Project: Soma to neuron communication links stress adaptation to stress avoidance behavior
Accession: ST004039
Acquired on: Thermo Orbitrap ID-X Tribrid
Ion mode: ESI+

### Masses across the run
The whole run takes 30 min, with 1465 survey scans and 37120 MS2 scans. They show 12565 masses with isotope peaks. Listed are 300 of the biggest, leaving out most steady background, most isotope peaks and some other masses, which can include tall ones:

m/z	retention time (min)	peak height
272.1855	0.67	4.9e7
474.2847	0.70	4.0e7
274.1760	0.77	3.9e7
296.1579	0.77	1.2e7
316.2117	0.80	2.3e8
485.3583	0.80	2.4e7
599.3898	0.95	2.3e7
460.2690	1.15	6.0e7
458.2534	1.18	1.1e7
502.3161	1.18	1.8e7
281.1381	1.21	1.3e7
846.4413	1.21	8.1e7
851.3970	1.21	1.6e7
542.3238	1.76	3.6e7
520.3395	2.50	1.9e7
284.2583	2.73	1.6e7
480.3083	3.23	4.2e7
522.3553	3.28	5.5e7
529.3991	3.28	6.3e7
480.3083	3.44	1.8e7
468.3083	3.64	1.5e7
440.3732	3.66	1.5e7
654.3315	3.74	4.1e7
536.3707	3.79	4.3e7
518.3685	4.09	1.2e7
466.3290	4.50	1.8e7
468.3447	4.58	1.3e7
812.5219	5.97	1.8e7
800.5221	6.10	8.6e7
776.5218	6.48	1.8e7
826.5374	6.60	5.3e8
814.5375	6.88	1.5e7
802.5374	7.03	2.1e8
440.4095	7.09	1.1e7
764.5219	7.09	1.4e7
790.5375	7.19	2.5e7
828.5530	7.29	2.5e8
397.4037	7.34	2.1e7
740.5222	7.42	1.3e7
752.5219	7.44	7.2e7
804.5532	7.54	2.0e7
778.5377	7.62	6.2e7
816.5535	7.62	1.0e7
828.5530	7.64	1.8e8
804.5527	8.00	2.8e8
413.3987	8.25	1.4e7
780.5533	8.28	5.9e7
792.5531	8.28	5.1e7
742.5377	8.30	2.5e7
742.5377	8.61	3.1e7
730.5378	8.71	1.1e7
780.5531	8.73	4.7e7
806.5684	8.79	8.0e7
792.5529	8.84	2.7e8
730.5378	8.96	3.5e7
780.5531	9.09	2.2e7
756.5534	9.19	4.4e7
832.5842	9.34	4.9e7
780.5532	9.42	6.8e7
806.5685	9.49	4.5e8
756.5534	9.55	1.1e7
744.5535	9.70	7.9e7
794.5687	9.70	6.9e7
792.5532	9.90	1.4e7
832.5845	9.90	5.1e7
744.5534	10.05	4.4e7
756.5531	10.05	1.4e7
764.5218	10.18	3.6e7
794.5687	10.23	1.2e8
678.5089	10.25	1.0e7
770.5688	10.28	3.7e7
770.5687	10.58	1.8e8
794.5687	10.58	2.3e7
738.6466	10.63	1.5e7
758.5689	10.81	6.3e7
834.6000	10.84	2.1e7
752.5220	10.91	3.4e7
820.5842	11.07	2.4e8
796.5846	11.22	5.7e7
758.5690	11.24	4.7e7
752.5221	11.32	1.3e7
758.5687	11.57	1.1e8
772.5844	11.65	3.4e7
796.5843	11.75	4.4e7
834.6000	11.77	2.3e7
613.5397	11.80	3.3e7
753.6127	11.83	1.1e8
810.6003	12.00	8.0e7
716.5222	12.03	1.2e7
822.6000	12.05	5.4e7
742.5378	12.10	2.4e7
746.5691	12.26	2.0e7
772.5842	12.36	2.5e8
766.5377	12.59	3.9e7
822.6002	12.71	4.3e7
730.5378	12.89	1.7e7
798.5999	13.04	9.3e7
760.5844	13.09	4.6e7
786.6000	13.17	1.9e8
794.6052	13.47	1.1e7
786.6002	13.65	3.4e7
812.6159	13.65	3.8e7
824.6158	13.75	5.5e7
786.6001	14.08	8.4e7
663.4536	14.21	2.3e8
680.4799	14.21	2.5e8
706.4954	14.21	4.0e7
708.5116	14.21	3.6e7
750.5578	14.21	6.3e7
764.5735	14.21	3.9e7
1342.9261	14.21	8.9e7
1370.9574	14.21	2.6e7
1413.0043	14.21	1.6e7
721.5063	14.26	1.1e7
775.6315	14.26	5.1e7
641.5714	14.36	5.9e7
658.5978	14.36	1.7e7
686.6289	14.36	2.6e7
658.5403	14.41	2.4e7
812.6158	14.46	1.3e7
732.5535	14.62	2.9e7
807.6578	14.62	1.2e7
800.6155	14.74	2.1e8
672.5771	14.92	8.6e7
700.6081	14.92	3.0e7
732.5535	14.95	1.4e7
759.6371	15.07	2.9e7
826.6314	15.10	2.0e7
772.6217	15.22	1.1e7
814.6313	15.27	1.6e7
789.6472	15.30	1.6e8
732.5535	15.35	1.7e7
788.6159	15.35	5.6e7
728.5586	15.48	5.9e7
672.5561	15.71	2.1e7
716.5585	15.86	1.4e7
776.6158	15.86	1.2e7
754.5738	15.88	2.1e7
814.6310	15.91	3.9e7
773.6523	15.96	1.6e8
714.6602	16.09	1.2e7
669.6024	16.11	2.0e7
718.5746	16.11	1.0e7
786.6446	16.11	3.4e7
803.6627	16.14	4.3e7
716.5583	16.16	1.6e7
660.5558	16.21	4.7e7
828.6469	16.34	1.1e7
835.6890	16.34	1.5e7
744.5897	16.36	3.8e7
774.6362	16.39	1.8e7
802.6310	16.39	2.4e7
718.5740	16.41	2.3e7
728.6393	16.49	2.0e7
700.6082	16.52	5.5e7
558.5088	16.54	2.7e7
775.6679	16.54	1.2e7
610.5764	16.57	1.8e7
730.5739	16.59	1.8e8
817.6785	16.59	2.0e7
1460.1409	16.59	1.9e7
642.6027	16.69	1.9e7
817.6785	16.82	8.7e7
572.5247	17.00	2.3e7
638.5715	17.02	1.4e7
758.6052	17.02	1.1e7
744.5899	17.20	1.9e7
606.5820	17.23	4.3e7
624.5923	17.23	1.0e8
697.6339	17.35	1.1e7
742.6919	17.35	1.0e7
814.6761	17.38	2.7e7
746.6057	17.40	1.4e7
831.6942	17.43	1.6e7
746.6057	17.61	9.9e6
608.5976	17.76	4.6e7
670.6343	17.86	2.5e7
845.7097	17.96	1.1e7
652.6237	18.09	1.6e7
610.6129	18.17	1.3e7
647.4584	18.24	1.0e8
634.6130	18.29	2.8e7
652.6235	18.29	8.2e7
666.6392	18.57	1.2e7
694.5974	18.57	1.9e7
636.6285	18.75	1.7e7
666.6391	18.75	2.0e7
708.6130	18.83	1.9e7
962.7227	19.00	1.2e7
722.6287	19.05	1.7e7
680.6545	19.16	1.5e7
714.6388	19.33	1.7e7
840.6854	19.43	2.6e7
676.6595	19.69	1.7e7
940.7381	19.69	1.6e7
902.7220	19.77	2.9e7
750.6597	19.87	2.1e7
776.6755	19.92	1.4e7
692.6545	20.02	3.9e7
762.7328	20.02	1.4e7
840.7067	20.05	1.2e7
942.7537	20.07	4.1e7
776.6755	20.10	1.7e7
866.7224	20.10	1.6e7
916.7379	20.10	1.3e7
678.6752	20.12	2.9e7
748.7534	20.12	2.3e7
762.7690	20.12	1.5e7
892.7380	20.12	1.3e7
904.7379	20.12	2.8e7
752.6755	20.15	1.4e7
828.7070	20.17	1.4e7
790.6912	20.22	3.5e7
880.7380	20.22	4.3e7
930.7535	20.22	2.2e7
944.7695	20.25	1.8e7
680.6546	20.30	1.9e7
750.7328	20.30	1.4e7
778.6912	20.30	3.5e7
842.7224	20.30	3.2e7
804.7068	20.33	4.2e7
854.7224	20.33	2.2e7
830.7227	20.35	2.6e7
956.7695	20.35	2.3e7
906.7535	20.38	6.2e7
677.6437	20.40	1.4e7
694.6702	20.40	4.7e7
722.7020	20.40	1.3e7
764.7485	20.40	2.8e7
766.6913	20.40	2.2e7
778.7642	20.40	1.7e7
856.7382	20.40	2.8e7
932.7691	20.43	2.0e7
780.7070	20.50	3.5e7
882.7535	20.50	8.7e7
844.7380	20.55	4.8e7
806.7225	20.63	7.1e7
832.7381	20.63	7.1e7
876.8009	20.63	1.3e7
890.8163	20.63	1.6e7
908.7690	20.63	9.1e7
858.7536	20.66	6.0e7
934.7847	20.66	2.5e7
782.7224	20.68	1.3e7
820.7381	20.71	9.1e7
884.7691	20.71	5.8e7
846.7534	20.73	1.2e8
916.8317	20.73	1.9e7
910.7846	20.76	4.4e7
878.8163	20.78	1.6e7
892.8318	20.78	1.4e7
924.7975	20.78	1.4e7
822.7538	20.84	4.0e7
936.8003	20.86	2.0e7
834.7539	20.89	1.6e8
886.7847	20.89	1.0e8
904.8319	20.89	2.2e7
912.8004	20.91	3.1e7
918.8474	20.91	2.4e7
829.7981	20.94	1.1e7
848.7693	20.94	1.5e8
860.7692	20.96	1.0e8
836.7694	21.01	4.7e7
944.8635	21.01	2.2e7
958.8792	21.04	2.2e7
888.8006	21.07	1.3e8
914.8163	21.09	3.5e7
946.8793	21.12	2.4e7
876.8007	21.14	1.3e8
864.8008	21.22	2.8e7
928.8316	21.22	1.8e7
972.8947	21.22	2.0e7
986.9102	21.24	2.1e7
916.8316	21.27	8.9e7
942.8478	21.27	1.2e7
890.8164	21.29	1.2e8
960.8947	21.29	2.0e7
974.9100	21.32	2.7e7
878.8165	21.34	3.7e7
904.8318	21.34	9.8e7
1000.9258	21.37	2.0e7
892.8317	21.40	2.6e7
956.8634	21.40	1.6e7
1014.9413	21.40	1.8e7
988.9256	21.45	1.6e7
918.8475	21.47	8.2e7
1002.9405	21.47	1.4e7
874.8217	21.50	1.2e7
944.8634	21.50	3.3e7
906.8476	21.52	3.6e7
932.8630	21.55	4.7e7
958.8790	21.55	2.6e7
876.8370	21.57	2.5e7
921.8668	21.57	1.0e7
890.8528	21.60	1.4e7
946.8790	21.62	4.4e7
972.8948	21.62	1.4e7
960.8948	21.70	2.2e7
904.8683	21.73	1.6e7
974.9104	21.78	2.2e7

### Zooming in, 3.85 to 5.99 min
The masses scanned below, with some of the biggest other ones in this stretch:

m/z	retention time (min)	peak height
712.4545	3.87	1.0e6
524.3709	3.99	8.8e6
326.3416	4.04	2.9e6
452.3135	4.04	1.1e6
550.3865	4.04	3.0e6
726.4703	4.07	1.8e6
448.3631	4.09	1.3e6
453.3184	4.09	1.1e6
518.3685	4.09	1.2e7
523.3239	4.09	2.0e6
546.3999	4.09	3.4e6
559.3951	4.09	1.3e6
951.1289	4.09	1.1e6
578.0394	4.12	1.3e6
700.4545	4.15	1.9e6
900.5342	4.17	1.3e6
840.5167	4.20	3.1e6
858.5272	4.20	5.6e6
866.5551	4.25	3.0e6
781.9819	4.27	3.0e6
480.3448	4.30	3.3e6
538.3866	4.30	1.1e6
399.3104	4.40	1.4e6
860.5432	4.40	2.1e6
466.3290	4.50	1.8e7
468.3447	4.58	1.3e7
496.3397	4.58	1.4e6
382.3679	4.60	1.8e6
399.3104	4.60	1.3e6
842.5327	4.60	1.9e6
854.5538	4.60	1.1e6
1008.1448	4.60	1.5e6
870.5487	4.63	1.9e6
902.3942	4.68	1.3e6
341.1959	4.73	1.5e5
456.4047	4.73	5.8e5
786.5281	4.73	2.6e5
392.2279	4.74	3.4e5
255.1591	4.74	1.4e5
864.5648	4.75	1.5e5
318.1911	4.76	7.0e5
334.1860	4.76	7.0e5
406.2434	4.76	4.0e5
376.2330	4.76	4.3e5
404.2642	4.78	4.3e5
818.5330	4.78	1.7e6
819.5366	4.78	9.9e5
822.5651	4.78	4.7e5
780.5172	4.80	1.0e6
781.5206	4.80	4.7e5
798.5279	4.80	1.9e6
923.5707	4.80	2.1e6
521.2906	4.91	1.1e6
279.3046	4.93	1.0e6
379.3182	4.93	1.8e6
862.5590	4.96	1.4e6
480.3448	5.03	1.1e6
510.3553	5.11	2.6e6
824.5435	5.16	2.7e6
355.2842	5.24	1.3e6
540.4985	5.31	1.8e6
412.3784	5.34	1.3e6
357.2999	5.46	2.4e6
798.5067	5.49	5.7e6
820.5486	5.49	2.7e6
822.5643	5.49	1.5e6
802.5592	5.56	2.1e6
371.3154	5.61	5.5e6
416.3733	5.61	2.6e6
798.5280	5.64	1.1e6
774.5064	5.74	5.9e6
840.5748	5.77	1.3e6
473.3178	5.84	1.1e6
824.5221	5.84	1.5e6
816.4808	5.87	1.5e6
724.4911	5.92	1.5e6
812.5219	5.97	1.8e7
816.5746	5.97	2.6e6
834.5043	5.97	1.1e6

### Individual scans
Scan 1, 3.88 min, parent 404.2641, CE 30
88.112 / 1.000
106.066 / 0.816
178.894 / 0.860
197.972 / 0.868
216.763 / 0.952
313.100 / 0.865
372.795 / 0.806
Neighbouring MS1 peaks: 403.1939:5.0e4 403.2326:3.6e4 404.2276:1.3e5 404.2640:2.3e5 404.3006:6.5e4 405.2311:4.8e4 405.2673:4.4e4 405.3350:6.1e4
Best ion formula, uncertain: C20H38NO7+. This scan alone may not settle the call. Some main peaks are unassigned, so the spectrum may be mixed. The spectrum may be mixed.

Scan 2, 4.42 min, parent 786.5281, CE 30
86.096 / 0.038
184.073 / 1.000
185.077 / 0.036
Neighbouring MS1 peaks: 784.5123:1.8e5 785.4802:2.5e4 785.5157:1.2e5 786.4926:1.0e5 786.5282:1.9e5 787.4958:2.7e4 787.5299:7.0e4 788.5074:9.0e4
Best ion formula, uncertain: C42H77NO10P+. Estimated probability 0.79.
Assigned peaks:
184.073 C5H15NO4P+

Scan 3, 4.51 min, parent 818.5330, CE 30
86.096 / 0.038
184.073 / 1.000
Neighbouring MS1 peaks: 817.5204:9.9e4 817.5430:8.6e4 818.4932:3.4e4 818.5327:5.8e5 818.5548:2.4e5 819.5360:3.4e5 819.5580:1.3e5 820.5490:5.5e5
Lipid PC 38:8;O (C46H76NO9P, [M+H]+); chains and positions are not fixed. Estimated probability 0.94.
Assigned peaks:
184.073 C5H15NO4P+

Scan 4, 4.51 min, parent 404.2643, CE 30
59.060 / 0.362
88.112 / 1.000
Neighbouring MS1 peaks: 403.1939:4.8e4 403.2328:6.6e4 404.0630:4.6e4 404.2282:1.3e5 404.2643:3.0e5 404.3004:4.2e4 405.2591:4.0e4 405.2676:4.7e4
Best ion formula, uncertain: C20H38NO7+. This scan alone may not settle the call. Estimated probability 0.89. The spectrum may be mixed.
Assigned peaks:
88.112 C5H14N+

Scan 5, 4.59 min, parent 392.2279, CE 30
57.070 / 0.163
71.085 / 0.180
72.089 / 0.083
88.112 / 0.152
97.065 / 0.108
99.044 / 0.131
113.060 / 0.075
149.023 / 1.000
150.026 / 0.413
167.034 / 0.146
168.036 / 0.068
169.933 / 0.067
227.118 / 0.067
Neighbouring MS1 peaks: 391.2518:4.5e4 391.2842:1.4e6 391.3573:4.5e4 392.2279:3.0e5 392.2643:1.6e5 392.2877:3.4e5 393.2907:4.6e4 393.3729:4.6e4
Best ion formula, uncertain: C18H34NO8+. Another ion of the same compound would help confirm this. Estimated probability 0.75. The spectrum may be mixed.
Assigned peaks:
57.070 C4H9+
71.085 C5H11+
88.112 C5H14N+
97.065 C6H9O+
99.044 C5H7O2+
113.060 C6H9O2+
149.023 C8H5O3+
167.034 C8H7O4+

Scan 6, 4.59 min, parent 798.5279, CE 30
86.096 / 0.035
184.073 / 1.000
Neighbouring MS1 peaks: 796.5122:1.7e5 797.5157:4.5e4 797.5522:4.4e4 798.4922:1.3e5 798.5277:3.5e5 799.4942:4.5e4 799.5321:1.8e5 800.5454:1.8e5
Best ion formula, uncertain: C43H77NO10P+. Estimated probability 0.89. Class: Glycerophospholipids.
Assigned peaks:
184.073 C5H15NO4P+

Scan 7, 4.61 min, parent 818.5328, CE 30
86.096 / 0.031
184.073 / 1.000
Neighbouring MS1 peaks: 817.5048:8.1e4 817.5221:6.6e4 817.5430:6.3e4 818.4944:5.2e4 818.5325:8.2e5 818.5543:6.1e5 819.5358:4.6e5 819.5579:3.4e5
Lipid PC 38:8;O (C46H76NO9P, [M+H]+); chains and positions are not fixed. Estimated probability 0.94.
Assigned peaks:
184.073 C5H15NO4P+

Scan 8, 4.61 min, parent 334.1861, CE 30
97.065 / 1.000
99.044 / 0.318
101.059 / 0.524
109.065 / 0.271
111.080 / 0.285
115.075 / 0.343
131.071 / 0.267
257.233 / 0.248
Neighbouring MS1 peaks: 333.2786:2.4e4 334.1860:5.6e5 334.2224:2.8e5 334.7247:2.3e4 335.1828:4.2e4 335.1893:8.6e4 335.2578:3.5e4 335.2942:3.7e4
Ion C15H28NO7+, likely [M+NH4]+ of C15H24O7; structure open. Estimated probability 0.78.
Assigned peaks:
97.065 C6H9O+
99.044 C5H7O2+
101.059 C5H9O2+
109.065 C7H9O+
111.080 C7H11O+
115.075 C6H11O2+
131.071 C6H11O3+

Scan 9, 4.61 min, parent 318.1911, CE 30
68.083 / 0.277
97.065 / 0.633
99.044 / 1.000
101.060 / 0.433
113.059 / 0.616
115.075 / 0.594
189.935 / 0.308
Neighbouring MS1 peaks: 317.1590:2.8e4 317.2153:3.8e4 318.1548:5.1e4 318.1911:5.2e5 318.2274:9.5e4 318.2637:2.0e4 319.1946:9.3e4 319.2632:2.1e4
Ion C15H28NO6+, likely [M+NH4]+ of C15H24O6; structure open. Estimated probability 0.85.
Assigned peaks:
97.065 C6H9O+
99.044 C5H7O2+
101.060 C5H9O2+
113.059 C6H9O2+
115.075 C6H11O2+

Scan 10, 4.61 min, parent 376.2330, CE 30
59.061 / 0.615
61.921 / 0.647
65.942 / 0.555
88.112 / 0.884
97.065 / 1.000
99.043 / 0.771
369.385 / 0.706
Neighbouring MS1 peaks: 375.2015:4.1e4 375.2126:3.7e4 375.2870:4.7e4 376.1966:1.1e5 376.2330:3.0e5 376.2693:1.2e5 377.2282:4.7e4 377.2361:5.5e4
Best ion formula, uncertain: C18H34NO7+. This scan alone may not settle the call. Estimated probability 0.85.
Assigned peaks:
88.112 C5H14N+
97.065 C6H9O+
99.043 C5H7O2+

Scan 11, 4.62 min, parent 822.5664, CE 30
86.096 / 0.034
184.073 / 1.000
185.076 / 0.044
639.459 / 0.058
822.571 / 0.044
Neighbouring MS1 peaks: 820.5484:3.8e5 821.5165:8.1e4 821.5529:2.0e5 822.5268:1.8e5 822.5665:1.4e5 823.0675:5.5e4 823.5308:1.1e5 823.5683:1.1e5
Ion C46H81NO9P+, likely [M+H]+ of C46H80NO9P; structure open. Estimated probability 0.88. Class: Glycerophospholipids. The spectrum may be mixed.
Assigned peaks:
184.073 C5H15NO4P+
639.459 C33H68O9P+
822.571 precursor

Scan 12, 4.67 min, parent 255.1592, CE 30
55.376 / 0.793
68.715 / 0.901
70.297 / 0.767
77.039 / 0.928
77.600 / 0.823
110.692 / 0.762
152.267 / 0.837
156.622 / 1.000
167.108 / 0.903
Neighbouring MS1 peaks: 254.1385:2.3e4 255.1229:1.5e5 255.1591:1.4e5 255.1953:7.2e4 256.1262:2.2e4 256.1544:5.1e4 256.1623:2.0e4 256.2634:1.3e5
Best ion formula, uncertain: C14H23O4+. This scan alone may not settle the call. Some main peaks are unassigned, so the spectrum may be mixed. The spectrum may be mixed.

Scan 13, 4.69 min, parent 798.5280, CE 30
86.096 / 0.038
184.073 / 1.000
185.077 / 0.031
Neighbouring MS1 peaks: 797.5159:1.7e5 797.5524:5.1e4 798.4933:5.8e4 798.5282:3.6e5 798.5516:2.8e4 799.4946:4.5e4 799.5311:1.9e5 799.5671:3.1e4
Ion C43H77NO10P+, likely [M+H]+ of C43H76NO10P; structure open. Estimated probability 0.87. Class: Glycerophospholipids.
Assigned peaks:
184.073 C5H15NO4P+
Structure candidates for C43H76NO10P [M+H]+, most likely first:
CCCCCCCCCCCCCCC(=O)OCC(COP(=O)([O-])OCC[N+](C)(C)C)OC(=O)CCCC=CCC1C=CC(=O)C1C=CC(O)CCCCC (15%)
CCCCCCCCCCCCCCC(=O)OC(COC(=O)CCCC=CCC1C=CC(=O)C1C=CC(O)CCCCC)COP(=O)([O-])OCC[N+](C)(C)C (7%)
something else (78%)

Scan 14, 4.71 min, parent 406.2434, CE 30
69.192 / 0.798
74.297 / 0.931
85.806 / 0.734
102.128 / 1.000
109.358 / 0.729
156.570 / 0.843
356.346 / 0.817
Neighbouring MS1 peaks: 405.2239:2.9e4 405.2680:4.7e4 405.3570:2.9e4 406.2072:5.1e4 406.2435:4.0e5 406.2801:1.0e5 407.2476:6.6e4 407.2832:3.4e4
Best ion formula, uncertain: C19H36NO8+. This scan alone may not settle the call. Some main peaks are unassigned, so the spectrum may be mixed.

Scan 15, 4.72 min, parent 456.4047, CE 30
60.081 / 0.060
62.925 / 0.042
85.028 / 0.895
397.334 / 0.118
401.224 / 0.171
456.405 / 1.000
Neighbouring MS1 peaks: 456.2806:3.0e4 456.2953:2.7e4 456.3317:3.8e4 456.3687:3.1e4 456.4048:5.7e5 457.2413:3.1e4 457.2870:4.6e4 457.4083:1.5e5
Composition C27H54NO4+; not identified further. Estimated probability 0.99.
Assigned peaks:
60.081 C3H10N+
85.028 C4H5O2+
456.405 precursor

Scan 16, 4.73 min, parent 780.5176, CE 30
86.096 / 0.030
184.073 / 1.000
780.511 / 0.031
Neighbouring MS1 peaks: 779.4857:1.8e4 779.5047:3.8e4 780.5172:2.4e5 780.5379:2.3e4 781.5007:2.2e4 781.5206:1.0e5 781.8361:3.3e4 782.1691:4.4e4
Best ion formula, uncertain: C43H75NO9P+.
Assigned peaks:
184.073 C5H15NO4P+
780.511 precursor

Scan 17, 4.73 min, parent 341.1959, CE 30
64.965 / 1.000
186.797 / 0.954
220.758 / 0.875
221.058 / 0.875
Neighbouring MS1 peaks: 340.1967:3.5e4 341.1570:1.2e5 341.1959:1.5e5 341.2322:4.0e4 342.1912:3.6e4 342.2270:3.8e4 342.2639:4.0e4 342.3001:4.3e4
Best ion formula, uncertain: C18H29O6+. Another ion of the same compound would help confirm this. Some main peaks are unassigned, so the spectrum may be mixed. The spectrum may be mixed.

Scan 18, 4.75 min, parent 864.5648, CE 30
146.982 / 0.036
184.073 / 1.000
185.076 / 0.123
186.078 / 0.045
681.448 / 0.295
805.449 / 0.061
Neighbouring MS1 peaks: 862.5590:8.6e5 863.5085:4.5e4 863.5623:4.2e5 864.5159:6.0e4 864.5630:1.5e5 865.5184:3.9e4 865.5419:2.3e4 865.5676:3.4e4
Best ion formula, uncertain: C48H81NO10P+. What was isolated is the M+2 isotope of that ion. Estimated probability 0.69.

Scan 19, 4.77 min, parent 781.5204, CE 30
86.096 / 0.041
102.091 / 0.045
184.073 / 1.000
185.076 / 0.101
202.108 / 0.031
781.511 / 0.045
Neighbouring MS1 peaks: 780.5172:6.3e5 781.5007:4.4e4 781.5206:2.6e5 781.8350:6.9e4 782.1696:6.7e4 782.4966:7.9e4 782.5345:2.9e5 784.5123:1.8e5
Best ion formula, uncertain: C43H75NO9P+.

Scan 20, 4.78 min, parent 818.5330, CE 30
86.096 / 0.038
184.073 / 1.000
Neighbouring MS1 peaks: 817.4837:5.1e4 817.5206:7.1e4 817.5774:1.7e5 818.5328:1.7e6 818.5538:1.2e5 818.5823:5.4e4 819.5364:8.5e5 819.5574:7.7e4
Lipid PC 38:8;O (C46H76NO9P, [M+H]+); chains and positions are not fixed. Estimated probability 0.94.
Assigned peaks:
184.073 C5H15NO4P+

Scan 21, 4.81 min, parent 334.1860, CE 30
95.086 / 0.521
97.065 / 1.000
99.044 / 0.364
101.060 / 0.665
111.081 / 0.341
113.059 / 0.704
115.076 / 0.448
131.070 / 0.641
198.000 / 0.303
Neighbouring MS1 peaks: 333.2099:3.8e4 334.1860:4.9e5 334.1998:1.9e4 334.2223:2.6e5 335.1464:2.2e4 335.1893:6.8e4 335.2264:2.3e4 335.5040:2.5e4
Composition C15H28NO7+; not identified further. Estimated probability 0.97.
Assigned peaks:
95.086 C7H11+
97.065 C6H9O+
99.044 C5H7O2+
101.060 C5H9O2+
113.059 C6H9O2+
115.076 C6H11O2+
131.070 C6H11O3+

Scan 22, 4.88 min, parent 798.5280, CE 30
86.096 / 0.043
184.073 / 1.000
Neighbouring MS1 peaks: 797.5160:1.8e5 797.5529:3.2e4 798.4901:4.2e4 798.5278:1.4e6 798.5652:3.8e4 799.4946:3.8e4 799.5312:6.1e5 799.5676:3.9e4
Best ion formula, uncertain: C43H77NO10P+. Estimated probability 0.89. Class: Glycerophospholipids.
Assigned peaks:
86.096 C5H12N+
184.073 C5H15NO4P+

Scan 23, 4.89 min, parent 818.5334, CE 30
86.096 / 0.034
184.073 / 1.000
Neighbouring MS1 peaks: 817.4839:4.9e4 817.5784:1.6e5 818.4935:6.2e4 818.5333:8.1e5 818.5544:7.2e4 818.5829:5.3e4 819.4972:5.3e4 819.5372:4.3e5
Lipid PC 38:8;O (C46H76NO9P, [M+H]+); chains and positions are not fixed. Estimated probability 0.94.
Assigned peaks:
184.073 C5H15NO4P+

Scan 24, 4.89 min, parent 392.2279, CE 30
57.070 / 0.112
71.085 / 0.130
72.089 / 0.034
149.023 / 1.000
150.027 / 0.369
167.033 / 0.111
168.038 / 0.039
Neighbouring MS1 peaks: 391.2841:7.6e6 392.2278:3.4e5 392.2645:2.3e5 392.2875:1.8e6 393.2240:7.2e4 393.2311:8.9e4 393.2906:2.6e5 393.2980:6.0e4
Best ion formula, uncertain: C18H34NO8+. This spectrum alone may not be enough to confirm it. Estimated probability 0.54. The spectrum may be mixed.
Assigned peaks:
57.070 C4H9+
71.085 C5H11+
149.023 C8H5O3+
167.033 C8H7O4+

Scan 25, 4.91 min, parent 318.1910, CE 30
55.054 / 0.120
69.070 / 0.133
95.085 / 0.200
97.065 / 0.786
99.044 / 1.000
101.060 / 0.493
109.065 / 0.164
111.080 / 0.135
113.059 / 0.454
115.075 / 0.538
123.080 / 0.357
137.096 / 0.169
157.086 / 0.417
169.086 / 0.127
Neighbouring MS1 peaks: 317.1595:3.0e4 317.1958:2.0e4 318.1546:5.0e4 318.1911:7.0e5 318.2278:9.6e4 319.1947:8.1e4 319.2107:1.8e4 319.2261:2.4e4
Composition C15H28NO6+; not identified further. Estimated probability 0.94.
Assigned peaks:
55.054 C4H7+
69.070 C5H9+
95.085 C7H11+
97.065 C6H9O+
99.044 C5H7O2+
101.060 C5H9O2+
109.065 C7H9O+
111.080 C7H11O+
113.059 C6H9O2+
115.075 C6H11O2+
123.080 C8H11O+
137.096 C9H13O+
157.086 C8H13O3+
169.086 C9H13O3+

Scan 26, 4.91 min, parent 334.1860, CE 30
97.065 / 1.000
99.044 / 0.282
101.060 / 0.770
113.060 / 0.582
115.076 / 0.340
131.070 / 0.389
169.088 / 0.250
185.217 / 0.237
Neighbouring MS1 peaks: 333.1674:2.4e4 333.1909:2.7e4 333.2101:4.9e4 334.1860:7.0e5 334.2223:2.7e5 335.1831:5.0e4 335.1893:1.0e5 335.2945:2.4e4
Composition C15H28NO7+; not identified further. Estimated probability 0.97.
Assigned peaks:
97.065 C6H9O+
99.044 C5H7O2+
101.060 C5H9O2+
113.060 C6H9O2+
115.076 C6H11O2+
131.070 C6H11O3+
169.088 C12H11N+•

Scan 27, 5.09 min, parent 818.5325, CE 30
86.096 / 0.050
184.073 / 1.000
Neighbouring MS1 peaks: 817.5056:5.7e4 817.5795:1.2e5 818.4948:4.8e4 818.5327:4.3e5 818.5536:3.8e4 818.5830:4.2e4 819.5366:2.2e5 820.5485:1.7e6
Lipid PC 38:8;O (C46H76NO9P, [M+H]+); chains and positions are not fixed. Estimated probability 0.94.
Assigned peaks:
86.096 C5H12N+
184.073 C5H15NO4P+

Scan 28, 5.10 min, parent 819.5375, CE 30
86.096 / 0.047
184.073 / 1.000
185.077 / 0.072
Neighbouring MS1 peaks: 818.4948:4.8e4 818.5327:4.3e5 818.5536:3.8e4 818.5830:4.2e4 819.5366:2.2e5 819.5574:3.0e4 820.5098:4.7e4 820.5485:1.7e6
Probably PC 38:8;O, C46H76NO9P, as [M+H]+. What was isolated is the M+1 isotope of that ion. Estimated probability 0.86.

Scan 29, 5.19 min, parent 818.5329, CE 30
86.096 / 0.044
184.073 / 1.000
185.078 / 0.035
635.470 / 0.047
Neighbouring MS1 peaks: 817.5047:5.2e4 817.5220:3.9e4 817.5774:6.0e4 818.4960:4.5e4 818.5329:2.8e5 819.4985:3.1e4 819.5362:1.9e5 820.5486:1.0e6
Lipid PC 38:8;O (C46H76NO9P, [M+H]+); chains and positions are not fixed. Estimated probability 0.94.
Assigned peaks:
86.096 C5H12N+
184.073 C5H15NO4P+

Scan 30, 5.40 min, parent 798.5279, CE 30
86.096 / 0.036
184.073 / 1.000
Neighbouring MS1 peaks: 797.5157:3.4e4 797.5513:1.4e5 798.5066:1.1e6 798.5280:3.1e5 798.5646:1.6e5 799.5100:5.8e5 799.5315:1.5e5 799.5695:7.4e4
Best ion formula, uncertain: C43H77NO10P+. Estimated probability 0.89. The spectrum may be mixed.
Assigned peaks:
184.073 C5H15NO4P+

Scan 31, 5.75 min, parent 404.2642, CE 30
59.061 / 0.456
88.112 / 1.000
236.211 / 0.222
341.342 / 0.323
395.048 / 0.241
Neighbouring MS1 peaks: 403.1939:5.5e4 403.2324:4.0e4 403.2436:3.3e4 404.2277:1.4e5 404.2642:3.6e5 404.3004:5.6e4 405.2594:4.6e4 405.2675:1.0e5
Best ion formula, uncertain: C20H38NO7+. This scan alone may not settle the call.

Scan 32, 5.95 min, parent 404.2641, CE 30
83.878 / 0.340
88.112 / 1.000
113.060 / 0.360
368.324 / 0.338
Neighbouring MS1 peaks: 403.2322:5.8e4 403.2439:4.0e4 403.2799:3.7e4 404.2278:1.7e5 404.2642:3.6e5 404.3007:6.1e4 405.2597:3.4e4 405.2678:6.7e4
Best ion formula, uncertain: C20H38NO7+. This scan alone may not settle the call. Estimated probability 0.85.
Assigned peaks:
88.112 C5H14N+
113.060 C6H9O2+

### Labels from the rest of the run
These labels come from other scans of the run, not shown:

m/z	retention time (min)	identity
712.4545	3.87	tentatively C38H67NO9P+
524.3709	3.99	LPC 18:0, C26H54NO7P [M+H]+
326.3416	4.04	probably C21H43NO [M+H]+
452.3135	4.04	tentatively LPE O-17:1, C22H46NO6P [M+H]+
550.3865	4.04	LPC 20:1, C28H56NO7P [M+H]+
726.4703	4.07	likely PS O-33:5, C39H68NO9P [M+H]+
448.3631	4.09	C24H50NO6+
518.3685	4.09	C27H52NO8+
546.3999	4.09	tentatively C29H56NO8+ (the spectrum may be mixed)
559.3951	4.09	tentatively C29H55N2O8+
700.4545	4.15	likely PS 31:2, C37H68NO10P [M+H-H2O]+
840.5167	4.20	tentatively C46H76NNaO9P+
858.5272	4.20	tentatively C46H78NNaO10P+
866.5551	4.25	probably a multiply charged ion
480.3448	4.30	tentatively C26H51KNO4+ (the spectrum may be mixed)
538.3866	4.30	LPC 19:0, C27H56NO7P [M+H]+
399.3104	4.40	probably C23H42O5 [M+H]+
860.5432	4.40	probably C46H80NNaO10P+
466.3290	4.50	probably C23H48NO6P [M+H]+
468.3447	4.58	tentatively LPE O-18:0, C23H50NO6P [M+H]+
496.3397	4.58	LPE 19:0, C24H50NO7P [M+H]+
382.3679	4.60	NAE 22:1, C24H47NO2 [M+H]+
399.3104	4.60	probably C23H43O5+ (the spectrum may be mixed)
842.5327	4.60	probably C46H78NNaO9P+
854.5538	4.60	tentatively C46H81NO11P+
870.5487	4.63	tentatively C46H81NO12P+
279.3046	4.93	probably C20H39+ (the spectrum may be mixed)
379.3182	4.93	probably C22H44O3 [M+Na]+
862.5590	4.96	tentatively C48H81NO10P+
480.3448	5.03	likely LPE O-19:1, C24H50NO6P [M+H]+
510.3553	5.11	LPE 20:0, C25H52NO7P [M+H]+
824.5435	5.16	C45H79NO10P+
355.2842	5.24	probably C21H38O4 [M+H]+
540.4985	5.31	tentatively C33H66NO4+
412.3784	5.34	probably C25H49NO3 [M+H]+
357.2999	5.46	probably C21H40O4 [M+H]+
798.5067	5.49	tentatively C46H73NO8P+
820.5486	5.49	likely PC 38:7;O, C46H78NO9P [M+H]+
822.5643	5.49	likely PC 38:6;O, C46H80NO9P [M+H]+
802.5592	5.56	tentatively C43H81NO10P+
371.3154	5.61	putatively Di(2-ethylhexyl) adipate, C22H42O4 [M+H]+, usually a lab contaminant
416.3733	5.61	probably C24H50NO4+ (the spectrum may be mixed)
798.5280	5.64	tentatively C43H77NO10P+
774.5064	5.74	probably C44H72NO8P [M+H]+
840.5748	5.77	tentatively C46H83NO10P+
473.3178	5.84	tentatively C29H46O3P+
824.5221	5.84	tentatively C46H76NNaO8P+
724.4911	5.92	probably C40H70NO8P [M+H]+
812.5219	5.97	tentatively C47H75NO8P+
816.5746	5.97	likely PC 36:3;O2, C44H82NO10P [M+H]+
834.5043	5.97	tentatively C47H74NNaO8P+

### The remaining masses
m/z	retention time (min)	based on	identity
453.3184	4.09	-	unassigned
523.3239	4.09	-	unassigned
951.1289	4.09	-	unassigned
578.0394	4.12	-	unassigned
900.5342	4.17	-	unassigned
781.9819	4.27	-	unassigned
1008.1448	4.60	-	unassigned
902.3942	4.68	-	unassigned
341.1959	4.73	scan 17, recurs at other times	tentatively C18H29O6+ (the spectrum may be mixed) (perhaps background, or a peak's tail)
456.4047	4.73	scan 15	C27H54NO4+
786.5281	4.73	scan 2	tentatively C42H77NO10P+
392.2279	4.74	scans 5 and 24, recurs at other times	tentatively C18H34NO8+ (the spectrum may be mixed) (perhaps background, or a peak's tail)
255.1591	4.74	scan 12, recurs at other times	tentatively C14H23O4+ (the spectrum may be mixed) (perhaps background, or a peak's tail)
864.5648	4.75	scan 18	perhaps an isotope peak of C48H81NO10P+
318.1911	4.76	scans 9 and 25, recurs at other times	probably C15H24O6 [M+NH4]+ (perhaps background, or a peak's tail)
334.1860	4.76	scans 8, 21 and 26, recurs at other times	probably C15H24O7 [M+NH4]+ (perhaps background, or a peak's tail)
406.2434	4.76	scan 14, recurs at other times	tentatively C19H36NO8+ (the spectrum may be mixed) (perhaps background, or a peak's tail)
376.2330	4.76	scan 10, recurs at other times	tentatively C18H34NO7+ (perhaps background, or a peak's tail)
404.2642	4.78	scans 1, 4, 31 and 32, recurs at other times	tentatively C20H38NO7+ (the spectrum may be mixed) (perhaps background, or a peak's tail)
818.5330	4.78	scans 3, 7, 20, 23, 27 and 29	PC 38:8;O, C46H76NO9P [M+H]+
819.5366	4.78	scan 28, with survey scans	probably an isotope peak of 818.5330
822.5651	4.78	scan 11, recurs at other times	probably C46H80NO9P [M+H]+ (the spectrum may be mixed) (perhaps background, or a peak's tail)
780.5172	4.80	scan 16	tentatively C43H75NO9P+
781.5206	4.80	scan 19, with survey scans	probably an isotope peak of 780.5172
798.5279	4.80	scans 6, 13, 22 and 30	probably C43H76NO10P [M+H]+
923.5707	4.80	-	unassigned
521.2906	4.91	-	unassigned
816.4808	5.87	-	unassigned